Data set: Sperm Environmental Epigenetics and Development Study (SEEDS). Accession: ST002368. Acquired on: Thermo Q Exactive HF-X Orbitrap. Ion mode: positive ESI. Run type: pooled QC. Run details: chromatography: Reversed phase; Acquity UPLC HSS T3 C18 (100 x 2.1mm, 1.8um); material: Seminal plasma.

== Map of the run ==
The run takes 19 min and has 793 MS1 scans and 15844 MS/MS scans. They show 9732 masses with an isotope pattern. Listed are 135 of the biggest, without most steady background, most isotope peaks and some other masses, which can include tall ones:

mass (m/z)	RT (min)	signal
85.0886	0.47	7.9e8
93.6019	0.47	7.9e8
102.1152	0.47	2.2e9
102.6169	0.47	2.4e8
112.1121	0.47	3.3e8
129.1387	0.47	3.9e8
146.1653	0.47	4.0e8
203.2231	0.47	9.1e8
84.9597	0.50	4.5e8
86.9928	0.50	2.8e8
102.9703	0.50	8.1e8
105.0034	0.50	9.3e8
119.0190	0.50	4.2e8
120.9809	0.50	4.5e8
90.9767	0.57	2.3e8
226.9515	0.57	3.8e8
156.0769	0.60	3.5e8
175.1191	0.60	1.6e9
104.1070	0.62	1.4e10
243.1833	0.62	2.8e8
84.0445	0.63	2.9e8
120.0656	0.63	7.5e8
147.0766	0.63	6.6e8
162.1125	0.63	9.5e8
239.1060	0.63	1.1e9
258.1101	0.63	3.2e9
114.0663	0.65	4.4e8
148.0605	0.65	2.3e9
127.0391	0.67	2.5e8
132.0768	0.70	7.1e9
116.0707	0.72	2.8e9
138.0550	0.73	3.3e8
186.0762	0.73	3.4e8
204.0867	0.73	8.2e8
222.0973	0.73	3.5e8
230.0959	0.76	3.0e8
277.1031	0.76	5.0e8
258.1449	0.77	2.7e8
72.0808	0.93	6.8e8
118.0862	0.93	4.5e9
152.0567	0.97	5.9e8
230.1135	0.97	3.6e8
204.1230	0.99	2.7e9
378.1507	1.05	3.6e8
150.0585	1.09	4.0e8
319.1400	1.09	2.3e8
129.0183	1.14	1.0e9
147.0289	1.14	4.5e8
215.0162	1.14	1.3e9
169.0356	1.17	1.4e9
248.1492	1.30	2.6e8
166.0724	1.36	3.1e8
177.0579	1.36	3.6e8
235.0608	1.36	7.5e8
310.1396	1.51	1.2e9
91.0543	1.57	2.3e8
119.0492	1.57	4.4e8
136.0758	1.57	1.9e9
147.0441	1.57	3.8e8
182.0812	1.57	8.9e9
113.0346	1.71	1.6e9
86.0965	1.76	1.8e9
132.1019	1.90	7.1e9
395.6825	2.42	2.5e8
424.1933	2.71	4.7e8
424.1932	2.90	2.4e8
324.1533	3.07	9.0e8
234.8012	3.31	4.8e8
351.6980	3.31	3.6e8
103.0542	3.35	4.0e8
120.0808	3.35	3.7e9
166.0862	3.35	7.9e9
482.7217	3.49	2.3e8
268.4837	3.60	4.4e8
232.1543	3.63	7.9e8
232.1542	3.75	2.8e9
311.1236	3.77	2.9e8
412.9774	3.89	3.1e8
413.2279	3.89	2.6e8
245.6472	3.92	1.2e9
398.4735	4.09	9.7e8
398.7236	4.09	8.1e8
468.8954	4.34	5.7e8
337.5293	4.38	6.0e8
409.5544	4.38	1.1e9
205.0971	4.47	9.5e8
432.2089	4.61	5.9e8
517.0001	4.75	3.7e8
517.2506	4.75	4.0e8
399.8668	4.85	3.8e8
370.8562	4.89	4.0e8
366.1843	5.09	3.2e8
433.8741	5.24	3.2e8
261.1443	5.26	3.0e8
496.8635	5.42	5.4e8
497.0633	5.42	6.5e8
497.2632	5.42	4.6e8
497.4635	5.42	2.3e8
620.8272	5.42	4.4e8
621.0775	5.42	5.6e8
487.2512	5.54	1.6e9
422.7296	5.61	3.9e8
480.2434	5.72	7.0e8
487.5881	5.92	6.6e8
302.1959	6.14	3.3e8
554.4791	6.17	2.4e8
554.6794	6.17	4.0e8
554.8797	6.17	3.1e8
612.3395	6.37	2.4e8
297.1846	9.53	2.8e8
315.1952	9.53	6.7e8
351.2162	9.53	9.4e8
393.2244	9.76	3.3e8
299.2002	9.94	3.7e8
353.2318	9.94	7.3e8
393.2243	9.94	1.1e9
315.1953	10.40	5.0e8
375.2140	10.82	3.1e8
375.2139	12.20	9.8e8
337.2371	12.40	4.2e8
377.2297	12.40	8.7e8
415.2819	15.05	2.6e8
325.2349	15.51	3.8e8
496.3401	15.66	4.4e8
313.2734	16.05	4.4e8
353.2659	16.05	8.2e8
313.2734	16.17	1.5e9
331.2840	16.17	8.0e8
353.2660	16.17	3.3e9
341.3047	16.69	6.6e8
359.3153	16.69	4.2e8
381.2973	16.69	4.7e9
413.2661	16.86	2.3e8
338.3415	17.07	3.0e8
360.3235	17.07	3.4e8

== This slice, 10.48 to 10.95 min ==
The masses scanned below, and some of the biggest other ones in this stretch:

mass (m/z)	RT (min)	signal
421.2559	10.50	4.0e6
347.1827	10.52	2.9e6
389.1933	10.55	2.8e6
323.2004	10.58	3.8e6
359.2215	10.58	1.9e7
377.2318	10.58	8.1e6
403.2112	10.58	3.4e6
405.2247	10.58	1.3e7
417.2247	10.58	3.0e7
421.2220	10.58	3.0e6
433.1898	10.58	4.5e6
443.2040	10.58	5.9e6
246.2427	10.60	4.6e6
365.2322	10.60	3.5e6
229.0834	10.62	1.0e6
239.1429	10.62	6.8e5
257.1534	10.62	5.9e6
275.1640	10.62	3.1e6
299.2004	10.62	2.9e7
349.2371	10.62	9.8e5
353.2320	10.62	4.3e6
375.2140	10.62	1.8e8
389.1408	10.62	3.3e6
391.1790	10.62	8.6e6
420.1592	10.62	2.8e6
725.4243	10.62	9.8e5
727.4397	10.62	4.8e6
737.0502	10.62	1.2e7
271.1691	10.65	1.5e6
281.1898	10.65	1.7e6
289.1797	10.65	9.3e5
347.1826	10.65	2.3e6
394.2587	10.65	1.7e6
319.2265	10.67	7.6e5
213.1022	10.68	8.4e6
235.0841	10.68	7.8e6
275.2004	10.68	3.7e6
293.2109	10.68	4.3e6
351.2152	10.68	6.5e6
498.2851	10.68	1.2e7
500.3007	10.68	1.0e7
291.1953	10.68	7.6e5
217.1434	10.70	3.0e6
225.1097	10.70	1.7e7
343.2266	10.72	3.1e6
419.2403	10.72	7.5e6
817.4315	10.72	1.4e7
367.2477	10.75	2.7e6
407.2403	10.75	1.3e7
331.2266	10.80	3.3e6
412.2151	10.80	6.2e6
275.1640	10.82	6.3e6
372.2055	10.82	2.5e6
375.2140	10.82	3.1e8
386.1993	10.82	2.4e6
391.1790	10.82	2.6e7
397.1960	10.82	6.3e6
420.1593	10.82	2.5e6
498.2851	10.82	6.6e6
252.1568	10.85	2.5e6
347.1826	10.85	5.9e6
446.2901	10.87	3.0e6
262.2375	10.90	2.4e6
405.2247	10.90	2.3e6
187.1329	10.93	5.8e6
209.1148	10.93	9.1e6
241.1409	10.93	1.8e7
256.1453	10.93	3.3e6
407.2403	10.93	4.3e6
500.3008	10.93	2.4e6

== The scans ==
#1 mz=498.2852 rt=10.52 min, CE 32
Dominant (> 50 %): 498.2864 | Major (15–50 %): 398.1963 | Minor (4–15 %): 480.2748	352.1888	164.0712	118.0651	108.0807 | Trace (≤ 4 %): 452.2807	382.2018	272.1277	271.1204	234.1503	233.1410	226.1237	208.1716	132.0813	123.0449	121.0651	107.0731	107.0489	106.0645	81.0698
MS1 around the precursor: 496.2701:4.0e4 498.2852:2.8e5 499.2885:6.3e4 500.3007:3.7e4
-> Ion formula C29H40NO6+; adduct and structure open. Estimated probability 0.98.
Peaks: 498.2864 precursor; 480.2748 C29H38NO5+ loss of H2O; 452.2807 C28H38NO4+ loss of CH2O2; 398.1963 C23H28NO5+; 382.2018 C23H28NO4+; 352.1888 C19H28O6+•; 272.1277 C16H18NO3+; 271.1204 C16H17NO3+•; 226.1237 C15H16NO+; 164.0712 C9H10NO2+; 132.0813 C9H10N+; 123.0449 C7H7O2+; 121.0651 C8H9O+; 118.0651 C8H8N+; 108.0807 C7H10N+; 107.0489 C7H7O+; 106.0645 C7H8N+; 81.0698 C6H9+

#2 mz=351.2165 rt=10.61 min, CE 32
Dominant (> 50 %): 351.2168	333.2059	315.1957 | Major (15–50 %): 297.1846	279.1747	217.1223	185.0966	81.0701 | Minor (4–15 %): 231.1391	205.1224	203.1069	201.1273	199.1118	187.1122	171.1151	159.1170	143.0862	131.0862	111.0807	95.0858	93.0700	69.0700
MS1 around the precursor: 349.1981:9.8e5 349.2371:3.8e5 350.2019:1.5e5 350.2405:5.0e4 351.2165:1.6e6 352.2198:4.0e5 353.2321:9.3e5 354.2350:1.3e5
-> Ion C20H31O5+, likely [M+H]+ of C20H30O5; structure open. Estimated probability 0.74.
Peaks: 351.2168 precursor; 333.2059 C20H29O4+ loss of H2O; 315.1957 C20H27O3+ loss of 2 H2O; 297.1846 C20H25O2+ loss of 3 H2O; 279.1747 C20H23O+; 231.1391 C15H19O2+; 217.1223 C14H17O2+; 205.1224 C13H17O2+; 203.1069 C13H15O2+; 201.1273 C14H17O+; 187.1122 C13H15O+; 185.0966 C13H13O+; 159.1170 C12H15+; 143.0862 C11H11+; 131.0862 C10H11+; 111.0807 C7H11O+; 95.0858 C7H11+; 93.0700 C7H9+; 81.0701 C6H9+; 69.0700 C5H9+

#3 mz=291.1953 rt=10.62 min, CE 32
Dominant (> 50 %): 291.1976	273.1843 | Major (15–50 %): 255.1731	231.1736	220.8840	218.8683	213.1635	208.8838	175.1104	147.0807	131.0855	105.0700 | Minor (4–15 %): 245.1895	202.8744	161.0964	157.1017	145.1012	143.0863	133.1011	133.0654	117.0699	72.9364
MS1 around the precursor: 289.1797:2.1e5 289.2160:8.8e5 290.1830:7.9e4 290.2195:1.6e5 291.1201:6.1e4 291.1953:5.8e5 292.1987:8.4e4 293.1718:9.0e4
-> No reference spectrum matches. Formula: undetermined. Losses from the precursor: H2O to 273.1843, CH2O2 to 245.1895, C2H4O2 to 231.1736. Low-mass fragments fit 157.1017 C12H13+, 145.1012 C11H13+, 133.1011 C10H13+, 131.0855 C10H11+, 117.0699 C9H9+, 105.0700 C8H9+.

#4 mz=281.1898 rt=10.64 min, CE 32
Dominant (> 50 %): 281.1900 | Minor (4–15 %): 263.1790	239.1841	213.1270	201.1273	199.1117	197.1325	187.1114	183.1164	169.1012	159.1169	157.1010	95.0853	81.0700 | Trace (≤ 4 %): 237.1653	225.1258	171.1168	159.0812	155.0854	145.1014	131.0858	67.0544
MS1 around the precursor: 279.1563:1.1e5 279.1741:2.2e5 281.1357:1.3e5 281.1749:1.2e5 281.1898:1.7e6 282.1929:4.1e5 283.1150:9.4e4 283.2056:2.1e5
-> Ion formula C20H25O+; adduct and structure open. Estimated probability 0.97.
Peaks: 281.1900 precursor; 263.1790 C20H23+ loss of H2O; 213.1270 C15H17O+ loss of C5H8; 201.1273 C14H17O+ loss of C6H8; 199.1117 C14H15O+ loss of C6H10; 197.1325 C15H17+ loss of C5H8O; 187.1114 C13H15O+ loss of C7H10; 183.1164 C14H15+ loss of C6H10O; 171.1168 C13H15+; 169.1012 C13H13+; 159.1169 C12H15+; 159.0812 C11H11O+; 157.1010 C12H13+; 155.0854 C12H11+; 145.1014 C11H13+; 131.0858 C10H11+; 95.0853 C7H11+; 81.0700 C6H9+; 67.0544 C5H7+

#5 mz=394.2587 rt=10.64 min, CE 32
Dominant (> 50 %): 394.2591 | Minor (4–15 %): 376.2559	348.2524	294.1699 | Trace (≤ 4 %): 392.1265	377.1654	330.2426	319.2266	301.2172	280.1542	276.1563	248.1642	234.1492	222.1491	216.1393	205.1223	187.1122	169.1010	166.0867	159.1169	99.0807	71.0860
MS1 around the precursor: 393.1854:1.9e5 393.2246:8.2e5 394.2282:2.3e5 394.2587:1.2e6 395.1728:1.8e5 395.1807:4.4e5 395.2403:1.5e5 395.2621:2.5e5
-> Ion formula C22H36NO5+; adduct and structure open. Estimated probability 0.99.
Peaks: 394.2591 precursor; 348.2524 C21H34NO3+ loss of CH2O2; 330.2426 C21H32NO2+ loss of CH2O2 + H2O; 319.2266 C20H31O3+ loss of C2H5NO2; 301.2172 C20H29O2+ loss of C2H7NO3; 294.1699 C16H24NO4+; 280.1542 C15H22NO4+; 248.1642 C15H22NO2+; 234.1492 C14H20NO2+; 222.1491 C13H20NO2+; 216.1393 C14H18NO+; 205.1223 C13H17O2+; 187.1122 C13H15O+; 169.1010 C13H13+; 166.0867 C9H12NO2+; 159.1169 C12H15+; 99.0807 C6H11O+; 71.0860 C5H11+

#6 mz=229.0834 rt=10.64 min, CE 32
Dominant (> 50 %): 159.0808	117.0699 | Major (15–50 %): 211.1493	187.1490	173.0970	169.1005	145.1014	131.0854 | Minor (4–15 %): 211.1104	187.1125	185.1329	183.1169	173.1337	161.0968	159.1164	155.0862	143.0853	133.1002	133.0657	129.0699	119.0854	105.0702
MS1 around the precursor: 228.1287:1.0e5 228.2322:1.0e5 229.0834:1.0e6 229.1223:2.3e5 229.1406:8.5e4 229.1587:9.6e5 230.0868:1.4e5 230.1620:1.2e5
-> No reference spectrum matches. Ranked ion formulas (unconfirmed): C12H14NaO3+ 0.13. Low-mass fragments fit 145.1014 C11H13+, 143.0853 C11H11+, 131.0854 C10H11+, 129.0699 C10H9+, 119.0854 C9H11+, 117.0699 C9H9+, 105.0702 C8H9+. The spectrum may be mixed.

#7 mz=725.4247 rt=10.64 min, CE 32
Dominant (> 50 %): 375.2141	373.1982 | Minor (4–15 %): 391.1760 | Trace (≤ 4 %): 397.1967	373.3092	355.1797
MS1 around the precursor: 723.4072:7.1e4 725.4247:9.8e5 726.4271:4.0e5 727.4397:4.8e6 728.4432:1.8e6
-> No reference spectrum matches. Ranked ion formulas (unconfirmed): C36H62N4O9P+ 0.12.

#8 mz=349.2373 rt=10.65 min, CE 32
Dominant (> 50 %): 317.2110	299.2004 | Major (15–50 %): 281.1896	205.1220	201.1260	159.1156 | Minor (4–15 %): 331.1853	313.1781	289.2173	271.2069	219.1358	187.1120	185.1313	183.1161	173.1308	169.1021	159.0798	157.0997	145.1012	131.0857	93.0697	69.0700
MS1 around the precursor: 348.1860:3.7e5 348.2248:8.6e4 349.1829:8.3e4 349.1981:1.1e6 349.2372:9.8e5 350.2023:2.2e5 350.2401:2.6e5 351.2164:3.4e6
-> Ion formula C21H33O4+; adduct and structure open. Estimated probability 1.00.
Peaks: 317.2110 C20H29O3+ loss of CH4O; 299.2004 C20H27O2+; 289.2173 C19H29O2+ loss of C2H4O2; 281.1896 C20H25O+; 205.1220 C13H17O2+; 187.1120 C13H15O+; 183.1161 C14H15+; 169.1021 C13H13+; 159.0798 C11H11O+; 145.1012 C11H13+; 131.0857 C10H11+; 93.0697 C7H9+; 69.0700 C5H9+

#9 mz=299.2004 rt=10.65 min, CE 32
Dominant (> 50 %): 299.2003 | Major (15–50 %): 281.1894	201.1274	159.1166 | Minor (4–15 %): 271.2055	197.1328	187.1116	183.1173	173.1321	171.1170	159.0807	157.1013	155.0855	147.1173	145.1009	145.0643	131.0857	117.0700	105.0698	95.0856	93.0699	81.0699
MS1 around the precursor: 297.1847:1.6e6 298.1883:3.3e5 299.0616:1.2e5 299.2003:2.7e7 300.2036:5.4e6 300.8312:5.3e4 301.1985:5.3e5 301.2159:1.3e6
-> Ion formula C20H27O2+; adduct and structure open. Estimated probability 1.00.
Peaks: 299.2003 precursor; 281.1894 C20H25O+ loss of H2O; 271.2055 C19H27O+ loss of CO; 201.1274 C14H17O+ loss of C6H10O; 197.1328 C15H17+; 187.1116 C13H15O+; 183.1173 C14H15+; 173.1321 C13H17+; 171.1170 C13H15+; 159.1166 C12H15+; 159.0807 C11H11O+; 157.1013 C12H13+; 155.0855 C12H11+; 147.1173 C11H15+; 145.1009 C11H13+; 145.0643 C10H9O+; 131.0857 C10H11+; 117.0700 C9H9+; 105.0698 C8H9+; 95.0856 C7H11+; 93.0699 C7H9+; 81.0699 C6H9+

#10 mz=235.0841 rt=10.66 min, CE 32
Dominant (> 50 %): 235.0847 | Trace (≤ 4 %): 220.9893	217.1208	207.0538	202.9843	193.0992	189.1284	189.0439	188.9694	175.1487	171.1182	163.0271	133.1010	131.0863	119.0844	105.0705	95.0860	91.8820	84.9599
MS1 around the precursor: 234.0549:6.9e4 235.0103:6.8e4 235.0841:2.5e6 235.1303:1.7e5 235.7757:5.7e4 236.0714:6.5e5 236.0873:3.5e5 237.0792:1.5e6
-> Ion formula C13H12N2NaO+; adduct and structure open. This ion alone may not settle the call.

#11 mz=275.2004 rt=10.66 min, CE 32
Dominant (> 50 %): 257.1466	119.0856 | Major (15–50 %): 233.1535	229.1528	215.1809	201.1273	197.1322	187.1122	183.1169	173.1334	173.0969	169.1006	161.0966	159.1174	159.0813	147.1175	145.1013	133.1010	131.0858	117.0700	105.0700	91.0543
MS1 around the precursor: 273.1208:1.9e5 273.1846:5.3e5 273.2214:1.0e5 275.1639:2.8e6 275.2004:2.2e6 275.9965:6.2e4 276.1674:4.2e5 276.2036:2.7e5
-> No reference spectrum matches. Formula: undetermined. Low-mass fragments fit 159.1174 C12H15+, 147.1175 C11H15+, 145.1013 C11H13+, 133.1010 C10H13+, 131.0858 C10H11+, 119.0856 C9H11+, 117.0700 C9H9+, 105.0700 C8H9+, 91.0543 C7H7+. Often a marker: 91.0543 (benzyl or tropylium); isomers are possible. The spectrum may be mixed.

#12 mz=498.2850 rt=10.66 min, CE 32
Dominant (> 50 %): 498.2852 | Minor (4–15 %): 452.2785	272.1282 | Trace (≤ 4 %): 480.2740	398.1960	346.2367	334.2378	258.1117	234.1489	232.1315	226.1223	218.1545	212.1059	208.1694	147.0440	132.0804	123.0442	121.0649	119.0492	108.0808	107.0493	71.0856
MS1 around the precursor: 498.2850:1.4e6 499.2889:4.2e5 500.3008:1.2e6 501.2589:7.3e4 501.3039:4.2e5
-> Ion formula C29H40NO6+; adduct and structure open. Estimated probability 0.98.
Peaks: 498.2852 precursor; 480.2740 C29H38NO5+ loss of H2O; 452.2785 C28H38NO4+ loss of CH2O2; 398.1960 C23H28NO5+; 346.2367 C21H32NO3+; 334.2378 C20H32NO3+; 272.1282 C16H18NO3+; 258.1117 C15H16NO3+; 234.1489 C14H20NO2+; 226.1223 C15H16NO+; 218.1545 C14H20NO+; 208.1694 C13H22NO+; 147.0440 C9H7O2+; 132.0804 C9H10N+; 123.0442 C7H7O2+; 121.0649 C8H9O+; 119.0492 C8H7O+; 108.0808 C7H10N+; 107.0493 C7H7O+; 71.0856 C5H11+

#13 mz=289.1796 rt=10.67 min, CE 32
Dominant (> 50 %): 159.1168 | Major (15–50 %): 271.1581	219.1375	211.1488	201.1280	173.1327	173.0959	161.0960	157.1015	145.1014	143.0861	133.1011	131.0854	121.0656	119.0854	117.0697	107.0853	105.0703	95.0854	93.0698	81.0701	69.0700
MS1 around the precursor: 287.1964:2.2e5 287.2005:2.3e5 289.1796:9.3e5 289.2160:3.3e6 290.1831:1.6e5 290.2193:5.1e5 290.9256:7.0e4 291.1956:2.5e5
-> Ion formula C18H25O3+; adduct and structure open. Estimated probability 1.00.
Chance of each structure for C18H24O3 [M+H]+: CCC1OC(=O)CCCCC=CCC#CC2C1CC1OC12: 0.11; CCC=CCC1C(=O)C=CC1C=C=CCCCCC(=O)O: 0.03; none of these: 0.86
Peaks: 219.1375 C14H19O2+ loss of C4H6O; 211.1488 C16H19+ loss of C2H6O3; 201.1280 C14H17O+ loss of C4H8O2; 173.1327 C13H17+; 173.0959 C12H13O+; 161.0960 C11H13O+; 159.1168 C12H15+; 157.1015 C12H13+; 145.1014 C11H13+; 143.0861 C11H11+; 133.1011 C10H13+; 131.0854 C10H11+; 121.0656 C8H9O+; 119.0854 C9H11+; 117.0697 C9H9+; 107.0853 C8H11+; 105.0703 C8H9+; 95.0854 C7H11+; 93.0698 C7H9+; 81.0701 C6H9+; 69.0700 C5H9+

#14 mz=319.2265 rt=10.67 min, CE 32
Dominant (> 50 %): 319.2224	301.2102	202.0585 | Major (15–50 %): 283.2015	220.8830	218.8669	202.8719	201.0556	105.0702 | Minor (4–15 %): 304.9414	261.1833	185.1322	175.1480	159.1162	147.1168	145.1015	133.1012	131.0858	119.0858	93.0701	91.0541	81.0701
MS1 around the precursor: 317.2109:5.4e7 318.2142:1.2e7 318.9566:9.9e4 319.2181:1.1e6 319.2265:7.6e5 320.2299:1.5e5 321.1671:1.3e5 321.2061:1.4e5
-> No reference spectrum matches. Formula: undetermined. Low-mass fragments fit 147.1168 C11H15+, 145.1015 C11H13+, 133.1012 C10H13+, 131.0858 C10H11+, 119.0858 C9H11+, 105.0702 C8H9+, 93.0701 C7H9+, 91.0541 C7H7+, 81.0701 C6H9+. The spectrum may be mixed.

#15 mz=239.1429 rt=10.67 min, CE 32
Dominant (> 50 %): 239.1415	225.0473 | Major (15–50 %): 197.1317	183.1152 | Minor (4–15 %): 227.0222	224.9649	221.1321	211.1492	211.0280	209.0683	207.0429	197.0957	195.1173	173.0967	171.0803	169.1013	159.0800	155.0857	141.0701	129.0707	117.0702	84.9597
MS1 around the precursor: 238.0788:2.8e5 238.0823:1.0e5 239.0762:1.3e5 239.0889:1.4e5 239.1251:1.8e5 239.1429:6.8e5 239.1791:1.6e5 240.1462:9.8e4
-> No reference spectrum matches. Formula: undetermined. Losses from the precursor: H2O to 221.1321, CO to 211.1492, C2H2O to 197.1317, C5H8 to 171.0803. Low-mass fragments fit 169.1013 C13H13+, 155.0857 C12H11+, 141.0701 C11H9+, 117.0702 C9H9+.

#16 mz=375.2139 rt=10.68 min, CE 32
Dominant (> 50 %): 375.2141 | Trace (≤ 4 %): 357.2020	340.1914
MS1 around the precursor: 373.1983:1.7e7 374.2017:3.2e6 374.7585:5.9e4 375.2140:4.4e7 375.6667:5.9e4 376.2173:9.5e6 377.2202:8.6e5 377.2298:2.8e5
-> Ion formula C20H32NaO5+; adduct and structure open. A better scan would help confirm this.

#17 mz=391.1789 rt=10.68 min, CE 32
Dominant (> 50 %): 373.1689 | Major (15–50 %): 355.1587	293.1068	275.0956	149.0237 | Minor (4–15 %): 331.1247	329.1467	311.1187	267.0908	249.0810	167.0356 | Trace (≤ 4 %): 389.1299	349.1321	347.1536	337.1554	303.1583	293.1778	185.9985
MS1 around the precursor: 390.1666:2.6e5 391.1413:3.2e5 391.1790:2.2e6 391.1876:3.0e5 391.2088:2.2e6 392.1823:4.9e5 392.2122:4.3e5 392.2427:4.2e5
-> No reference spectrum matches. Formula: undetermined. Losses from the precursor: H2O to 373.1689. The spectrum may be mixed.

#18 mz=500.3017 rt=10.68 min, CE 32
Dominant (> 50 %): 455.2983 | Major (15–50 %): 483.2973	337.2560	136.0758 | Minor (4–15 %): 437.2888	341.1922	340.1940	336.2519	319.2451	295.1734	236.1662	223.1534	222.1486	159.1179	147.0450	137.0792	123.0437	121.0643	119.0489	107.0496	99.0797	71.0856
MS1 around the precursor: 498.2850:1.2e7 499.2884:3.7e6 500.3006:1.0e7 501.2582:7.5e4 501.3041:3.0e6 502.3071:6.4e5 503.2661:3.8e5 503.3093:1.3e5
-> Ion formula C29H42NO6+; adduct and structure open. A better scan would help confirm this. Much of the strong signal is not assigned to this ion.

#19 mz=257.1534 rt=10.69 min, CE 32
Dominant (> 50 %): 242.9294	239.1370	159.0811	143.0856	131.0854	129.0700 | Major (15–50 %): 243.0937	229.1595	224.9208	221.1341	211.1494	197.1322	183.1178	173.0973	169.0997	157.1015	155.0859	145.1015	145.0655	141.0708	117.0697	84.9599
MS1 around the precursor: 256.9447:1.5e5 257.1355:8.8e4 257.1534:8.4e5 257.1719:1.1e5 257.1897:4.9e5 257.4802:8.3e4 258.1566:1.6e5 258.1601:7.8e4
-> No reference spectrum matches. Formula: undetermined. Losses from the precursor: C2H4O2 to 197.1322. Low-mass fragments fit 157.1015 C12H13+, 155.0859 C12H11+, 145.1015 C11H13+, 143.0856 C11H11+, 131.0854 C10H11+, 129.0700 C10H9+, 117.0697 C9H9+. The spectrum may be mixed.

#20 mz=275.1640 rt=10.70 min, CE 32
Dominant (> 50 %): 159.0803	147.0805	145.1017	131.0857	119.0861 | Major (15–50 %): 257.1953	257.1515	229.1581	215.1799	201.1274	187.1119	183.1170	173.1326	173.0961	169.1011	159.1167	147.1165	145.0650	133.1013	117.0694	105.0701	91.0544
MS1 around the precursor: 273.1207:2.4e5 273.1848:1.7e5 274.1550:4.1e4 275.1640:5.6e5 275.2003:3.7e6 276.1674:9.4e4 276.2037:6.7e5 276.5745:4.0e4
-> Ion formula C17H23O3+; adduct and structure open. Estimated probability 1.00.
Peaks: 229.1581 C16H21O+ loss of CH2O2; 201.1274 C14H17O+ loss of C3H6O2; 187.1119 C13H15O+ loss of C4H8O2; 183.1170 C14H15+ loss of C3H8O3; 173.1326 C13H17+; 173.0961 C12H13O+; 169.1011 C13H13+; 159.1167 C12H15+; 159.0803 C11H11O+; 147.1165 C11H15+; 147.0805 C10H11O+; 145.1017 C11H13+; 145.0650 C10H9O+; 133.1013 C10H13+; 131.0857 C10H11+; 119.0861 C9H11+; 117.0694 C9H9+; 105.0701 C8H9+; 91.0544 C7H7+

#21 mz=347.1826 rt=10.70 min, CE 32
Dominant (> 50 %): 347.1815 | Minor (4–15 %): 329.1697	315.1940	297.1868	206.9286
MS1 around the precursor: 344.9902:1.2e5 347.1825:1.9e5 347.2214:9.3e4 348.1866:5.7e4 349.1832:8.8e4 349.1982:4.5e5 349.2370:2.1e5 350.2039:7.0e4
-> Ion formula probably C18H28NaO5+. A better scan would help confirm this.

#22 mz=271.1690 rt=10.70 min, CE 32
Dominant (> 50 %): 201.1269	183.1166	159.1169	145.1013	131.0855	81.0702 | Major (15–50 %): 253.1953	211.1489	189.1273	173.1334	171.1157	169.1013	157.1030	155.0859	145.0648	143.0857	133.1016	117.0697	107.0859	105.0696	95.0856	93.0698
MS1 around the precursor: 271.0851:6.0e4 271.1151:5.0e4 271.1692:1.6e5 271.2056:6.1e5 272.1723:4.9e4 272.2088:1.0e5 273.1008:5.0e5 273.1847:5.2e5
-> Ion formula C18H23O2+; adduct and structure open. Estimated probability 0.95.
Peaks: 211.1489 C16H19+ loss of C2H4O2; 201.1269 C14H17O+ loss of C4H6O; 189.1273 C13H17O+ loss of C5H6O; 183.1166 C14H15+ loss of C4H8O2; 173.1334 C13H17+ loss of C5H6O2; 169.1013 C13H13+; 159.1169 C12H15+; 155.0859 C12H11+; 145.1013 C11H13+; 145.0648 C10H9O+; 143.0857 C11H11+; 133.1016 C10H13+; 131.0855 C10H11+; 117.0697 C9H9+; 107.0859 C8H11+; 105.0696 C8H9+; 95.0856 C7H11+; 93.0698 C7H9+; 81.0702 C6H9+

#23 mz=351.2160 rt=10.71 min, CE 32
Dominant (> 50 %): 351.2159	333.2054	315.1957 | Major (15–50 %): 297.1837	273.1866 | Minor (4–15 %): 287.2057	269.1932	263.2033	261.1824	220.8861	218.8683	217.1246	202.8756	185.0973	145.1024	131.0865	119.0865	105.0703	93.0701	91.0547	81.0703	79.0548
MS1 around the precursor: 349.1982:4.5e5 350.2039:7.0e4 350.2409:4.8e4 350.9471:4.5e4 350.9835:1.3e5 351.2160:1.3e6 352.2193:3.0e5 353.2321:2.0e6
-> Ion C20H31O5+, likely [M+H]+ of C20H30O5; structure open.

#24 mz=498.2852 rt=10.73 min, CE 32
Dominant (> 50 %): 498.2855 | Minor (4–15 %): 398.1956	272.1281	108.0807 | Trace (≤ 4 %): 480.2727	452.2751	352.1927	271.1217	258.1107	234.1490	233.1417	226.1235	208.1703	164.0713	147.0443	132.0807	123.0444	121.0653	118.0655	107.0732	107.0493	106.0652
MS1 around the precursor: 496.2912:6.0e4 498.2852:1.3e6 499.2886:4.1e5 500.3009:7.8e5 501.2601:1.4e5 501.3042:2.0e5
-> Ion formula C29H40NO6+; adduct and structure open. Estimated probability 0.98. Likely class: Carboxylic acids and derivatives.
Peaks: 498.2855 precursor; 398.1956 C23H28NO5+; 272.1281 C16H18NO3+; 258.1107 C12H18O6+•; 234.1490 C14H20NO2+; 233.1417 C14H19NO2+•; 226.1235 C15H16NO+; 208.1703 C13H22NO+; 164.0713 C9H10NO2+; 147.0443 C9H7O2+; 132.0807 C9H10N+; 123.0444 C7H7O2+; 121.0653 C8H9O+; 118.0655 C8H8N+; 108.0807 C7H10N+; 107.0732 C7H9N+•; 107.0493 C7H7O+; 106.0652 C7H8N+

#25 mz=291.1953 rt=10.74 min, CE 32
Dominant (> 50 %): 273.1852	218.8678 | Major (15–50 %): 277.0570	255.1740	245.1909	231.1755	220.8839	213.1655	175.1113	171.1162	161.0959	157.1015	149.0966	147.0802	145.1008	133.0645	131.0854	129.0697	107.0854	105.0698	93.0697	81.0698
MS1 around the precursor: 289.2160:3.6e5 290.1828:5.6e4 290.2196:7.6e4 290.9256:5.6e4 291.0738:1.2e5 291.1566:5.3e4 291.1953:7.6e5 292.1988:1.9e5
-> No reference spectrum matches. Formula: undetermined. Losses from the precursor: H2O to 273.1852, 2 H2O to 255.1740, CH2O2 to 245.1909, C2H4O2 to 231.1755. Low-mass fragments fit 157.1015 C12H13+, 149.0966 C10H13O+, 145.1008 C11H13+, 131.0854 C10H11+, 129.0697 C10H9+, 107.0854 C8H11+, 105.0698 C8H9+, 93.0697 C7H9+, 81.0698 C6H9+.

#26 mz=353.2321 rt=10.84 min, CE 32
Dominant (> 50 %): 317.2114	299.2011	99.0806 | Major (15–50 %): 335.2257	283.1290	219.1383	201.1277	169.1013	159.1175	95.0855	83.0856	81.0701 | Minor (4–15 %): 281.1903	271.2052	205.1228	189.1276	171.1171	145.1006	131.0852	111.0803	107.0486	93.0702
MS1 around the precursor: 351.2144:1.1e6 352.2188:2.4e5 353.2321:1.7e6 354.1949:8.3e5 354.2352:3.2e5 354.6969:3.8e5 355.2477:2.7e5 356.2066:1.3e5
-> Ion formula C20H33O5+; adduct and structure open. Estimated probability 1.00.
Chance of each structure: 15-keto Prostaglandin E1, CCCCCC(=O)C=CC1C(O)CC(=O)C1CCCCCCC(=O)O as [M+H]+: 0.19; CC(O)CCCC(O)C=CC1C=CC(=O)C1CCCCCCC(=O)O as [M+H]+: 0.12; 20-hydroxy prostaglandin A1, O=C(O)CCCCCCC1C(=O)C=CC1C=CC(O)CCCCCO as [M+H]+: 0.06; 19R-Hydroxy-PGE1, CC(O)CCCC(O)C=CC1C(O)CC(=O)C1CCCCCCC(=O)O as [M+H-H2O]+: 0.05; CCCCCC(=O)C=CC1CC(O)C(=O)C1CCCCCCC(=O)O as [M+H]+: 0.05; none of these: 0.53
Peaks: 317.2114 C20H29O3+ loss of 2 H2O; 299.2011 C20H27O2+ loss of 3 H2O; 281.1903 C20H25O+; 271.2052 C19H27O+; 219.1383 C14H19O2+; 205.1228 C13H17O2+; 189.1276 C13H17O+; 171.1171 C13H15+; 169.1013 C13H13+; 159.1175 C12H15+; 145.1006 C11H13+; 131.0852 C10H11+; 111.0803 C7H11O+; 107.0486 C7H7O+; 99.0806 C6H11O+; 95.0855 C7H11+; 93.0702 C7H9+; 83.0856 C6H11+; 81.0701 C6H9+

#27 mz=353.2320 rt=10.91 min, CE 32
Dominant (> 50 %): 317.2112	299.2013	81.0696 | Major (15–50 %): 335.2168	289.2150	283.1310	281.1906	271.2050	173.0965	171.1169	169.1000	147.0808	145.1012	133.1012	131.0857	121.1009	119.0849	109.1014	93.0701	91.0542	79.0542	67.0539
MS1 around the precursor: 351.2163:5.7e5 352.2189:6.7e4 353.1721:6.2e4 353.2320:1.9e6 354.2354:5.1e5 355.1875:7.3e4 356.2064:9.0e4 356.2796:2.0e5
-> Ion formula C20H33O5+; adduct and structure open. Estimated probability 1.00.
Peaks: 317.2112 C20H29O3+ loss of 2 H2O; 299.2013 C20H27O2+ loss of 3 H2O; 281.1906 C20H25O+; 271.2050 C19H27O+; 173.0965 C12H13O+; 171.1169 C13H15+; 147.0808 C10H11O+; 145.1012 C11H13+; 133.1012 C10H13+; 131.0857 C10H11+; 121.1009 C9H13+; 119.0849 C9H11+; 109.1014 C8H13+; 93.0701 C7H9+; 91.0542 C7H7+; 81.0696 C6H9+; 79.0542 C6H7+; 67.0539 C5H7+

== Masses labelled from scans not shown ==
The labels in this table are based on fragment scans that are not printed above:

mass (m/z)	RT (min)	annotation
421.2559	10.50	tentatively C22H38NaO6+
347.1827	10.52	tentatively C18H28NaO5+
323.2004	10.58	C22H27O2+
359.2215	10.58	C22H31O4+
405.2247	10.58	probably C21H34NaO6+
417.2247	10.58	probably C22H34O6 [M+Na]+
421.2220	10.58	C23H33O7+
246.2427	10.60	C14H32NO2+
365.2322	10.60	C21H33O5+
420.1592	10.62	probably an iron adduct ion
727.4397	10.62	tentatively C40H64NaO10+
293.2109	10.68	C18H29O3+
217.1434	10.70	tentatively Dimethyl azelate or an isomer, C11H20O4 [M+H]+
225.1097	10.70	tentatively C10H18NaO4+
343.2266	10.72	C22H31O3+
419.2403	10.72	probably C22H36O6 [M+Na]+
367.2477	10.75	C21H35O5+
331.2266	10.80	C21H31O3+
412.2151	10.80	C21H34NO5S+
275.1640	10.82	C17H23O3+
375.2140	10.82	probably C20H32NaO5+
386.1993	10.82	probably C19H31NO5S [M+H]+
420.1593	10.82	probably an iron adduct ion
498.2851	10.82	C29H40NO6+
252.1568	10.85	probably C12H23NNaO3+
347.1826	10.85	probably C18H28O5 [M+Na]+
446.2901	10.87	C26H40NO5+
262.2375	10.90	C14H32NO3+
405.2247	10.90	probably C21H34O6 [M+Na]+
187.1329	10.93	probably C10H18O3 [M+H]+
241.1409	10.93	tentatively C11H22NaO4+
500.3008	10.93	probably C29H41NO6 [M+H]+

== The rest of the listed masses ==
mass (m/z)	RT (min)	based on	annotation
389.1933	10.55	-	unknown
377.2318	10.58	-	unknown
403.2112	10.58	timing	probably [M+H-H2O]+ of the molecule that gives 421.2220 (C23H32O7)
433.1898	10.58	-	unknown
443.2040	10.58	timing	probably [M+Na]+ of the molecule that gives 421.2220 (C23H32O7)
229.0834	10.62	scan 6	unknown
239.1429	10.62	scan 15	unknown
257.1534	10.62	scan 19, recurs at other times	unknown (perhaps background, or a peak's tail)
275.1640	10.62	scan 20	C17H23O3+
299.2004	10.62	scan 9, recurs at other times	C20H27O2+ (perhaps background, or a peak's tail)
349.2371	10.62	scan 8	C21H33O4+
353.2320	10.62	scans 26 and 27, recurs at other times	C20H33O5+ (perhaps background, or a peak's tail)
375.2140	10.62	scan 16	probably C20H32NaO5+
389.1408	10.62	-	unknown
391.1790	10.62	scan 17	unknown
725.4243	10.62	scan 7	unknown
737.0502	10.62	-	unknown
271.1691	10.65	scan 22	C18H23O2+
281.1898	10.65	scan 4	C20H25O+
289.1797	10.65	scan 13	C18H25O3+
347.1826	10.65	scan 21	tentatively C18H28NaO5+
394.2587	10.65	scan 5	C22H36NO5+
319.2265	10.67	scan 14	unknown
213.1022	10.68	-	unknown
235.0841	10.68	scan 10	probably C13H12N2NaO+
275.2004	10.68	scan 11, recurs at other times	unknown (perhaps background, or a peak's tail)
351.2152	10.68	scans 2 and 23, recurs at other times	probably C20H30O5 [M+H]+ (perhaps background, or a peak's tail)
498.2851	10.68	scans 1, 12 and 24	C29H40NO6+
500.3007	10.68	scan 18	probably C29H42NO6+ (the spectrum may be mixed)
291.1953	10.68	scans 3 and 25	unknown
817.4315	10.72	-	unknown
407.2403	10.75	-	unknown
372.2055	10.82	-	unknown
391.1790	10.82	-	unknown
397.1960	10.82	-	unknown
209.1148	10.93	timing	probably [M+Na]+ of the molecule that gives 187.1329 (C10H18O3)
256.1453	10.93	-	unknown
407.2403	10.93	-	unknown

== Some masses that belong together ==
- At 10.58 min, 3 masses probably come from one molecule, C23H32O7: 421.2220 [M+H]+, 443.2040 [M+Na]+ and 403.2112 [M+H-H2O]+.
- At 10.93 min, 2 masses probably come from one molecule, C10H18O3: 187.1329 [M+H]+ and 209.1148 [M+Na]+.